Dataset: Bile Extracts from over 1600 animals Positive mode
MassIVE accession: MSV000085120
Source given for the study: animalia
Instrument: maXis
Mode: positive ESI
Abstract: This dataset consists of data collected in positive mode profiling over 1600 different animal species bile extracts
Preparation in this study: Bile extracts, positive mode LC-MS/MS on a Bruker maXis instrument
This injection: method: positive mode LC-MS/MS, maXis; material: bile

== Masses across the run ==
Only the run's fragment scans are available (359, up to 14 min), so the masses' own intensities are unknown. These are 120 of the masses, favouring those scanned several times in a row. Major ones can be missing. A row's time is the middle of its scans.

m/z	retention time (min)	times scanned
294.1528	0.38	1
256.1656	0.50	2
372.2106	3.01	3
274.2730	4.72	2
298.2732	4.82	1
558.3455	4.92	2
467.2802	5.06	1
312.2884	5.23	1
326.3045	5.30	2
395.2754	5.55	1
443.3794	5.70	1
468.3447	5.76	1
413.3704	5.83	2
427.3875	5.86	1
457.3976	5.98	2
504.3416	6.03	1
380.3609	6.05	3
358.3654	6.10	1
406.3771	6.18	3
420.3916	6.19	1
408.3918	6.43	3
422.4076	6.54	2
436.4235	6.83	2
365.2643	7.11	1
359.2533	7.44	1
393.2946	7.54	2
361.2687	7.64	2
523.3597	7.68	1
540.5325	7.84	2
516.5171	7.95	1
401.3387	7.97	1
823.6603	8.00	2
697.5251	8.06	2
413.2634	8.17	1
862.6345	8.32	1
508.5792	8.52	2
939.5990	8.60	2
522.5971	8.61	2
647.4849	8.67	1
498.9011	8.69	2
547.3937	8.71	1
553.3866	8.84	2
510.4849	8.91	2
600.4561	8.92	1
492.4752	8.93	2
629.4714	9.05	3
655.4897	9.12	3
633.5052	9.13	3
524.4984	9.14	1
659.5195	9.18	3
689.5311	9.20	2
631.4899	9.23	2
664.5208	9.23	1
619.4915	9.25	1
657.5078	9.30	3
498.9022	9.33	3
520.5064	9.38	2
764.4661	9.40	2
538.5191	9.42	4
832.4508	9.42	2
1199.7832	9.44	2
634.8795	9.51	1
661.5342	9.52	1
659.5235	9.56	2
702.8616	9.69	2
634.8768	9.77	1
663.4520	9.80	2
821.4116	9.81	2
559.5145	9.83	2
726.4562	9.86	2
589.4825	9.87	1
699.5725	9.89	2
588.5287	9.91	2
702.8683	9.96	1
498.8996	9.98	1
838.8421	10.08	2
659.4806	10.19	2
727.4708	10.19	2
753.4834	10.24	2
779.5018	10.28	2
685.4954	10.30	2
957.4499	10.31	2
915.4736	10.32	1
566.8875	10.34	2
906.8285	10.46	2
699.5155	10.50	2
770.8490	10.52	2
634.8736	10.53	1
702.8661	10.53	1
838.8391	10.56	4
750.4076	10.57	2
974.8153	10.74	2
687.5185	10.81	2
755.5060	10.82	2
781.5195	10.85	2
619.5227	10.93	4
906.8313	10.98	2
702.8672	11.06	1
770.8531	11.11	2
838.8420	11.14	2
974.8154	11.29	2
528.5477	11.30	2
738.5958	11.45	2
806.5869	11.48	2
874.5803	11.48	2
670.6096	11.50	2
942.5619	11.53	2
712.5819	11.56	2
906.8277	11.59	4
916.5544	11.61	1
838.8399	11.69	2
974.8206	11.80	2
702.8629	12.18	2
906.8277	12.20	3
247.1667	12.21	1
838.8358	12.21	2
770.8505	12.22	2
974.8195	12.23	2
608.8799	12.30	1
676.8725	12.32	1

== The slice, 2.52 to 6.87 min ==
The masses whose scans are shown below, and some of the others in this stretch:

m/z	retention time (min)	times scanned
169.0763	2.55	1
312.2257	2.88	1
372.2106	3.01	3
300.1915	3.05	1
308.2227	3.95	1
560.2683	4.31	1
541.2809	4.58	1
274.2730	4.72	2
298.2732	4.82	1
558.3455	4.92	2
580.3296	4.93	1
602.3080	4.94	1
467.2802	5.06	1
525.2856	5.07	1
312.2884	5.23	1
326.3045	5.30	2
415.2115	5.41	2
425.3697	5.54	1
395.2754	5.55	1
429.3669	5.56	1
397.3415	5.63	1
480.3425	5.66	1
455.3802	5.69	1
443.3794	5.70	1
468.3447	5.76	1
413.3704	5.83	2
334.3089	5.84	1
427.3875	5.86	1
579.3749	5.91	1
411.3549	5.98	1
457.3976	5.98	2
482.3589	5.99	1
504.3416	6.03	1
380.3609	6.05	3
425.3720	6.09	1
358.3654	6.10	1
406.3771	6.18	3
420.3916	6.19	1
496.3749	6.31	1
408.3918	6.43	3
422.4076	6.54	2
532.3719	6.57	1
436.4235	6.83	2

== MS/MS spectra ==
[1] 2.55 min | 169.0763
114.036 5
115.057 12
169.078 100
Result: Composition C11H9N2+; not identified further. A better scan would help confirm this.

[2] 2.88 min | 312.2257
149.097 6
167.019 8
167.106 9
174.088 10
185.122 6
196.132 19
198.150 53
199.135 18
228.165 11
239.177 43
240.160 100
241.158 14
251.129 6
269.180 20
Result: Ranked ion formulas (unconfirmed): C16H30N3O3+, score 0.13. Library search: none.

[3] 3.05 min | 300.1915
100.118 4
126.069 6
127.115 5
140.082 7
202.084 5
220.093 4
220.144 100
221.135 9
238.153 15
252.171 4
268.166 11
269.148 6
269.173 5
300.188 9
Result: Losses from the precursor: CH4O to 268.166. Ranked ion formulas (unconfirmed): C14H26N3O4+, score 0.19; C12H31NO5P+, score 0.15. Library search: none.

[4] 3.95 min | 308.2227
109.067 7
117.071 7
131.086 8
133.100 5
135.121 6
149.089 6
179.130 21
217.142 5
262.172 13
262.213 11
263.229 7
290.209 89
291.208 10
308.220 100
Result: Likely formula C18H29NO3 ([M+H]+, ion C18H30NO3+). A better scan would help confirm this.
Peak assignments: 117.071: C9H9+; 131.086: C10H11+; 133.100: C10H13+; 290.209: C18H28NO2+ loss of H2O; 308.220: precursor

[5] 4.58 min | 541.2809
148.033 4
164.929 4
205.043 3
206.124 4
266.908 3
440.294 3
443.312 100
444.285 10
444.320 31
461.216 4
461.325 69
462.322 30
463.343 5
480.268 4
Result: [M+Na]+ of C26H46O8S; probably CC(CCC(CCO)OS(=O)(=O)O)C1CCC2C3C(O)CC4CC(O)CCC4(C)C3CC(O)C12C or a near isomer. Class: Steroids and steroid derivatives.
Peak assignments: 443.312: C26H44NaO4+ loss of H2O4S; 461.325: C26H46NaO5+ loss of SO3

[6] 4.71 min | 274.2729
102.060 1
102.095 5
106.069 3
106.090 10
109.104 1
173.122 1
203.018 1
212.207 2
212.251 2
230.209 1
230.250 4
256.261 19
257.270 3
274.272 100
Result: Composition C16H36NO2+; not identified further. A better scan would help confirm this.
Ranked candidates: 0.25 Palmitic acid, CCCCCCCCCCCCCCCC(=O)O as [M+NH4]+; 0.07 Lauryldiethanolamine, CCCCCCCCCCCCN(CCO)CCO as [M+H]+; 0.68 other
Peak assignments: 230.209: C13H28NO2+ loss of C3H8; 256.261: C16H34NO+ loss of H2O; 274.272: precursor

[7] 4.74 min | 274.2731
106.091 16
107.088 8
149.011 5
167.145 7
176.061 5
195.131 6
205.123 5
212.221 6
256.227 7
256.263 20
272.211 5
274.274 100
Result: Composition C16H36NO2+; not identified further.

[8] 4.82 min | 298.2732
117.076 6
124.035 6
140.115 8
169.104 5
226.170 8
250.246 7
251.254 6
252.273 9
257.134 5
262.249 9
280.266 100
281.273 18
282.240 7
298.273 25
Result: Composition C18H36NO2+; not identified further.

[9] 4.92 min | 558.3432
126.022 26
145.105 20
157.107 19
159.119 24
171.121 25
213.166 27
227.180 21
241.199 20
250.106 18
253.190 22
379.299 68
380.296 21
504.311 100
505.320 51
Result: [M+H]+ of C29H51NO7S; a weak lead is CC(CCCC(C)C1CCC2C3C(O)CC4CC(O)CCC4(C)C3CC(O)C12C)C(=O)NCCS(=O)(=O)O or something close to it. Class: Steroids and steroid derivatives.
Ranked candidates for C29H51NO7S [M+H]+: 0.27 CC(CCCC(C)C1CCC2C3C(O)CC4CC(O)CCC4(C)C3CC(O)C12C)C(=O)NCCS(=O)(=O)O; 0.06 CC(CCCC(C)C1C(O)CC2C3C(O)CC4CC(O)CCC4(C)C3CCC21C)C(=O)NCCS(=O)(=O)O (in silico); 0.05 CC(CCCC(C)C1CCC2C3C(O)CC4CC(O)CC(O)C4(C)C3CCC12C)C(=O)NCCS(=O)(=O)O; 0.62 other
Peak assignments: 126.022: C2H8NO3S+; 145.105: C8H17S+; 159.119: C9H19S+; 171.121: C10H19S+; 213.166: C13H25S+; 227.180: C17H23+; 241.199: C15H29S+; 250.106: C13H16NO4+; 379.299: C27H39O+; 504.311: C29H46NO4S+ loss of 3 H2O; 505.320: C26H49O7S+ loss of C3H3N

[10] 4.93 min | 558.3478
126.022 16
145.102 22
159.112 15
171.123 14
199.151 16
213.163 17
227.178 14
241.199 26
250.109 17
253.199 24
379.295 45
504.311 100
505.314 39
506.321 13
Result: [M+H]+ of C29H51NO7S; a weak lead is CC(CCCC(C)C1CCC2C3C(O)CC4CC(O)CCC4(C)C3CC(O)C12C)C(=O)NCCS(=O)(=O)O or something close to it. Class: Steroids and steroid derivatives.
Ranked candidates for C29H51NO7S [M+H]+: 0.40 CC(CCCC(C)C1CCC2C3C(O)CC4CC(O)CCC4(C)C3CC(O)C12C)C(=O)NCCS(=O)(=O)O; 0.06 CC(CCCC(C)C1CCC2C3C(O)CC4CC(O)CC(O)C4(C)C3CCC12C)C(=O)NCCS(=O)(=O)O; 0.54 other
Peak assignments: 126.022: C2H8NO3S+; 145.102: C11H13+; 199.151: C12H23S+; 213.163: C16H21+; 227.178: C17H23+; 241.199: C15H29S+; 253.199: C16H29S+; 504.311: C29H46NO4S+ loss of 3 H2O

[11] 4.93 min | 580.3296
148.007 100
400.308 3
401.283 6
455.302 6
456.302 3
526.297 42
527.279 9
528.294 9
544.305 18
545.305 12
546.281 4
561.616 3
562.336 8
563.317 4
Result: Elutes with scan 9, and together they fit one molecule, C29H51NO7S, as [M+H]+ there and [M+Na]+ here. So this ion is probably C29H51NNaO7S+.
Peak assignments: 148.007: C4H6NO3S+

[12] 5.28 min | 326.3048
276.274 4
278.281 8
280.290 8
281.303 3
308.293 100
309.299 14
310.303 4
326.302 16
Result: Composition C20H40NO2+; not identified further. A better scan would help confirm this.
Peak assignments: 308.293: C20H38NO+ loss of H2O; 326.302: precursor

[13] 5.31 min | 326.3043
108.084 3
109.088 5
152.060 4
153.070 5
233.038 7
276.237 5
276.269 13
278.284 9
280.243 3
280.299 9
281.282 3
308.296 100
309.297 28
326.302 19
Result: Composition C20H40NO2+; not identified further.
Peak assignments: 276.269: C19H34N+; 278.284: C19H36N+ loss of CH4O2; 280.299: C19H38N+ loss of CH2O2; 308.296: C20H38NO+ loss of H2O; 326.302: precursor

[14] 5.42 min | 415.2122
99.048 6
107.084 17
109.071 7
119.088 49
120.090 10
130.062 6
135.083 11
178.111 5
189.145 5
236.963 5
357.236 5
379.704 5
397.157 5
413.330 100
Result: Composition C24H31O6+; not identified further. A better scan would help confirm this. Some main peaks are unassigned, so the spectrum may be mixed.

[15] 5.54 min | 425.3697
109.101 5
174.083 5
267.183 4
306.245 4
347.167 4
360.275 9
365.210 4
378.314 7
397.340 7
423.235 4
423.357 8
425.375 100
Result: Best ion formula, uncertain: C25H49N2O3+. A better scan would help confirm this.

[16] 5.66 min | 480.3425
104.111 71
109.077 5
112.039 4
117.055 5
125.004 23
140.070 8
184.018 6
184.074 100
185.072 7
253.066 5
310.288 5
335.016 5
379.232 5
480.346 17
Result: Likely formula C24H50NO6P ([M+H]+, ion C24H51NO6P+). Class: Glycerophospholipids.
Peak assignments: 112.039: C5H6NO2+; 117.055: C5H9O3+; 140.070: C7H10NO2+; 480.346: precursor

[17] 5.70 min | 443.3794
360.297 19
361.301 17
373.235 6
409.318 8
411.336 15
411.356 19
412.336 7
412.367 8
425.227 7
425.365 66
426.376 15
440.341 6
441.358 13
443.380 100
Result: Losses from the precursor: CH5N to 412.336, CH4O to 411.356. Formula: undetermined. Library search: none.

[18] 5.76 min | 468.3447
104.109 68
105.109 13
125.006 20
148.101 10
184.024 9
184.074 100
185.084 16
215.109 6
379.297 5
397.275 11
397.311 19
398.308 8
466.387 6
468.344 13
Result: Likely formula C23H50NO6P ([M+H]+, ion C23H51NO6P+).

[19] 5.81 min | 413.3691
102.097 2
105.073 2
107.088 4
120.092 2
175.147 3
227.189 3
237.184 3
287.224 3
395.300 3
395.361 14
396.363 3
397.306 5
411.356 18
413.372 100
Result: Losses from the precursor: H2O to 395.361. Ranked ion formulas (unconfirmed): C24H49N2O3+, score 0.30. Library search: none.

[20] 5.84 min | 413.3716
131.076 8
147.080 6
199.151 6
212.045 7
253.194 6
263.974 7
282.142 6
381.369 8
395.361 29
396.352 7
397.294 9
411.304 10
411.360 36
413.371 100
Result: Losses from the precursor: H2O to 395.361. Ranked ion formulas (unconfirmed): C24H49N2O3+, score 0.86. Top candidate: [M+H]+ of C24H48N2O3. If C24H49N2O3+: fragments: 395.361 C24H47N2O2+, 147.080 C10H11O+. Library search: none.

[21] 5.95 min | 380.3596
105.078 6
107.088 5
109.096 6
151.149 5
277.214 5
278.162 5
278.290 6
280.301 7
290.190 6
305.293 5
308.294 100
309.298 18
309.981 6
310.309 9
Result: Ranked ion formulas (unconfirmed): C23H46N3O+, score 0.10. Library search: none.

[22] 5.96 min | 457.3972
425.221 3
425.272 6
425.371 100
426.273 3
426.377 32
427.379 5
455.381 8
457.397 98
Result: Best ion formula, uncertain: C26H53N2O4+. This ion alone may not settle the call.
Peak assignments: 425.371: C25H49N2O3+ loss of CH4O; 457.397: precursor

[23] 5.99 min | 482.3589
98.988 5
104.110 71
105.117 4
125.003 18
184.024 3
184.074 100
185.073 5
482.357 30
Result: Composition C24H53NO6P+; not identified further.

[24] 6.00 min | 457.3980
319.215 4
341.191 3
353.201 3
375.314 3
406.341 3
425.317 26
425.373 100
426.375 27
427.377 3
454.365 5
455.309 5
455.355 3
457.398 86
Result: Best ion formula, uncertain: C26H53N2O4+. This ion alone may not settle the call.
Peak assignments: 425.373: C25H49N2O3+ loss of CH4O; 457.398: precursor

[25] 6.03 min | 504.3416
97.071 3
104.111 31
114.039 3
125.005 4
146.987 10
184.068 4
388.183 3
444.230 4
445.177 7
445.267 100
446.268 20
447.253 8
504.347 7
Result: Tentatively the lipid LPC O-16:0 (C24H52NO6P, [M+Na]+). A better scan would help confirm this.
Peak assignments: 445.267: C21H43NaO6P+ loss of C3H9N; 504.347: precursor

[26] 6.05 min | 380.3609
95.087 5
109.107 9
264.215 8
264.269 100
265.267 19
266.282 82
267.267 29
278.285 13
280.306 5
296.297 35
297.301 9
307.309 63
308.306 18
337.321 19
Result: Ranked ion formulas (unconfirmed): C23H46N3O+, score 0.25. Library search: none.

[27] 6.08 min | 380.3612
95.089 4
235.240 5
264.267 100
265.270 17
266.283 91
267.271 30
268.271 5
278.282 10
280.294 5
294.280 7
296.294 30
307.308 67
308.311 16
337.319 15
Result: Ranked ion formulas (unconfirmed): C23H46N3O+, score 0.42. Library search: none.

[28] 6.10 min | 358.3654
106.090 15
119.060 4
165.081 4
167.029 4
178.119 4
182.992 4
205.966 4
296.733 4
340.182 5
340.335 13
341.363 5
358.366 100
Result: Composition C22H48NO2+; not identified further. A better scan would help confirm this.

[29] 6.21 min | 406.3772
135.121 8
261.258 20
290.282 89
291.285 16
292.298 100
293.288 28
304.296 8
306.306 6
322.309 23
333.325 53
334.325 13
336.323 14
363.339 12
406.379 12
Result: Ranked ion formulas (unconfirmed): C25H48N3O+, score 0.41. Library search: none.

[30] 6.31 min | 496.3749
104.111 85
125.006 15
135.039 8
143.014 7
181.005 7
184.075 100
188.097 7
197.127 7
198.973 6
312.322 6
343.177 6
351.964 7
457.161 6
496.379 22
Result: Best ion formula, uncertain: C25H55NO6P+.

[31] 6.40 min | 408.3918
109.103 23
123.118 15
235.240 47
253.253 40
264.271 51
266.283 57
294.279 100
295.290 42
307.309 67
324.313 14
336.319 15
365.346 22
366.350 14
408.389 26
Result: Ranked ion formulas (unconfirmed): C25H50N3O+, score 0.09. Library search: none.

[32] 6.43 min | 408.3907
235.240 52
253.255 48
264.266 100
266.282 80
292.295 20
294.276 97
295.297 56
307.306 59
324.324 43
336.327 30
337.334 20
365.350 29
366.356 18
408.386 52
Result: Formula: undetermined. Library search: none.

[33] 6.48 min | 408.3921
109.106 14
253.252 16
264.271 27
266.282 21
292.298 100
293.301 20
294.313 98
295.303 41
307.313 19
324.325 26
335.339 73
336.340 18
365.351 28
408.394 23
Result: Ranked ion formulas (unconfirmed): C25H50N3O+, score 0.27. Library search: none.

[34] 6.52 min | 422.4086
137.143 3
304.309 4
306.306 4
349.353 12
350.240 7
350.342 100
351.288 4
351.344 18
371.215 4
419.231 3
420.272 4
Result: Ranked ion formulas (unconfirmed): C26H52N3O+, score 0.18. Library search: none.

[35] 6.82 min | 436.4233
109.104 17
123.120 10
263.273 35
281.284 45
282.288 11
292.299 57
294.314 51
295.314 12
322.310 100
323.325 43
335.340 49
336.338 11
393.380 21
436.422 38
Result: Ranked ion formulas (unconfirmed): C27H54N3O+, score 0.27. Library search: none.

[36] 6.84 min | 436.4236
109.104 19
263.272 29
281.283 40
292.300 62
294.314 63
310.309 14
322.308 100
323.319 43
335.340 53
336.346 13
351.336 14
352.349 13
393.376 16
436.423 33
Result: Ranked ion formulas (unconfirmed): C27H54N3O+, score 0.34. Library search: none.

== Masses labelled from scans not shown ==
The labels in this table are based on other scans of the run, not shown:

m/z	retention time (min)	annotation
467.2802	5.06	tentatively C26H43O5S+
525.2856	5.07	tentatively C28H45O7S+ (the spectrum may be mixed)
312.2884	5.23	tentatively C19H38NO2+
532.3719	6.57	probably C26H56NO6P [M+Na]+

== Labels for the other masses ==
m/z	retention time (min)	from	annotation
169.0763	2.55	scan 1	probably C11H9N2+
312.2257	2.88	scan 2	unlabelled
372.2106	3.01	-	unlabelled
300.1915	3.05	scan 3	unlabelled
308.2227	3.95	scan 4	probably C18H29NO3 [M+H]+
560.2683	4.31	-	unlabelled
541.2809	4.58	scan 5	likely CC(CCC(CCO)OS(=O)(=O)O)C1CCC2C3C(O)CC4CC(O)CCC4(C)C3CC(O)C12C or an isomer, C26H46O8S [M+Na]+
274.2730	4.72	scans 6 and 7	probably C16H36NO2+
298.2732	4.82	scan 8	probably C18H36NO2+
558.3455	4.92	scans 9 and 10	tentatively CC(CCCC(C)C1CCC2C3C(O)CC4CC(O)CCC4(C)C3CC(O)C12C)C(=O)NCCS(=O)(=O)O or an isomer, C29H51NO7S [M+H]+
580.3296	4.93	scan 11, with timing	probably [M+Na]+ of the molecule that gives 558.3455 (C29H51NO7S)
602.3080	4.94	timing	probably [M+2Na-H]+ of the molecule that gives 558.3455 (C29H51NO7S)
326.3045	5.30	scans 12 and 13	probably C20H40NO2+
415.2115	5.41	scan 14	probably C24H31O6+ (the spectrum may be mixed)
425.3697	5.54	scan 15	tentatively C25H49N2O3+
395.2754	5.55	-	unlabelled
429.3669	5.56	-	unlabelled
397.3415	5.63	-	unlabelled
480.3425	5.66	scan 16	probably C24H50NO6P [M+H]+
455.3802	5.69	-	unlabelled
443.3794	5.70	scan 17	unlabelled
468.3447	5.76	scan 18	probably C23H50NO6P [M+H]+
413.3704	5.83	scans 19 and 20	unlabelled
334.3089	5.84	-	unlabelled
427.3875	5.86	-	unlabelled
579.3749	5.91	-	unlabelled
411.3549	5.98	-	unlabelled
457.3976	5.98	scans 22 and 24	tentatively C26H53N2O4+
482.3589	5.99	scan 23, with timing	probably [M+H]+ of the molecule that gives 504.3416 (tentatively LPC O-16:0)
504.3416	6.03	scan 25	tentatively LPC O-16:0, C24H52NO6P [M+Na]+
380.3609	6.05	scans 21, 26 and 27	unlabelled
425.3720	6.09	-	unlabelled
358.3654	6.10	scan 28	probably C22H48NO2+
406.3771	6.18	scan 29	unlabelled
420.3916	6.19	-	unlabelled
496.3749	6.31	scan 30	tentatively C25H55NO6P+
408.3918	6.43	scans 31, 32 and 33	unlabelled
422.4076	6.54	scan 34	unlabelled
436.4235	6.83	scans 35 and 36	unlabelled

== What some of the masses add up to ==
- At 4.92 min, 3 masses probably come from one molecule, tentatively CC(CCCC(C)C1CCC2C3C(O)CC4CC(O)CCC4(C)C3CC(O)C12C)C(=O)NCCS(=O)(=O)O or an isomer (C29H51NO7S): 558.3455 [M+H]+, 580.3296 [M+Na]+ and 602.3080 [M+2Na-H]+.
- At 6.03 min, 2 masses probably come from one molecule, tentatively LPC O-16:0 (C24H52NO6P): 504.3416 [M+Na]+ and 482.3589 [M+H]+.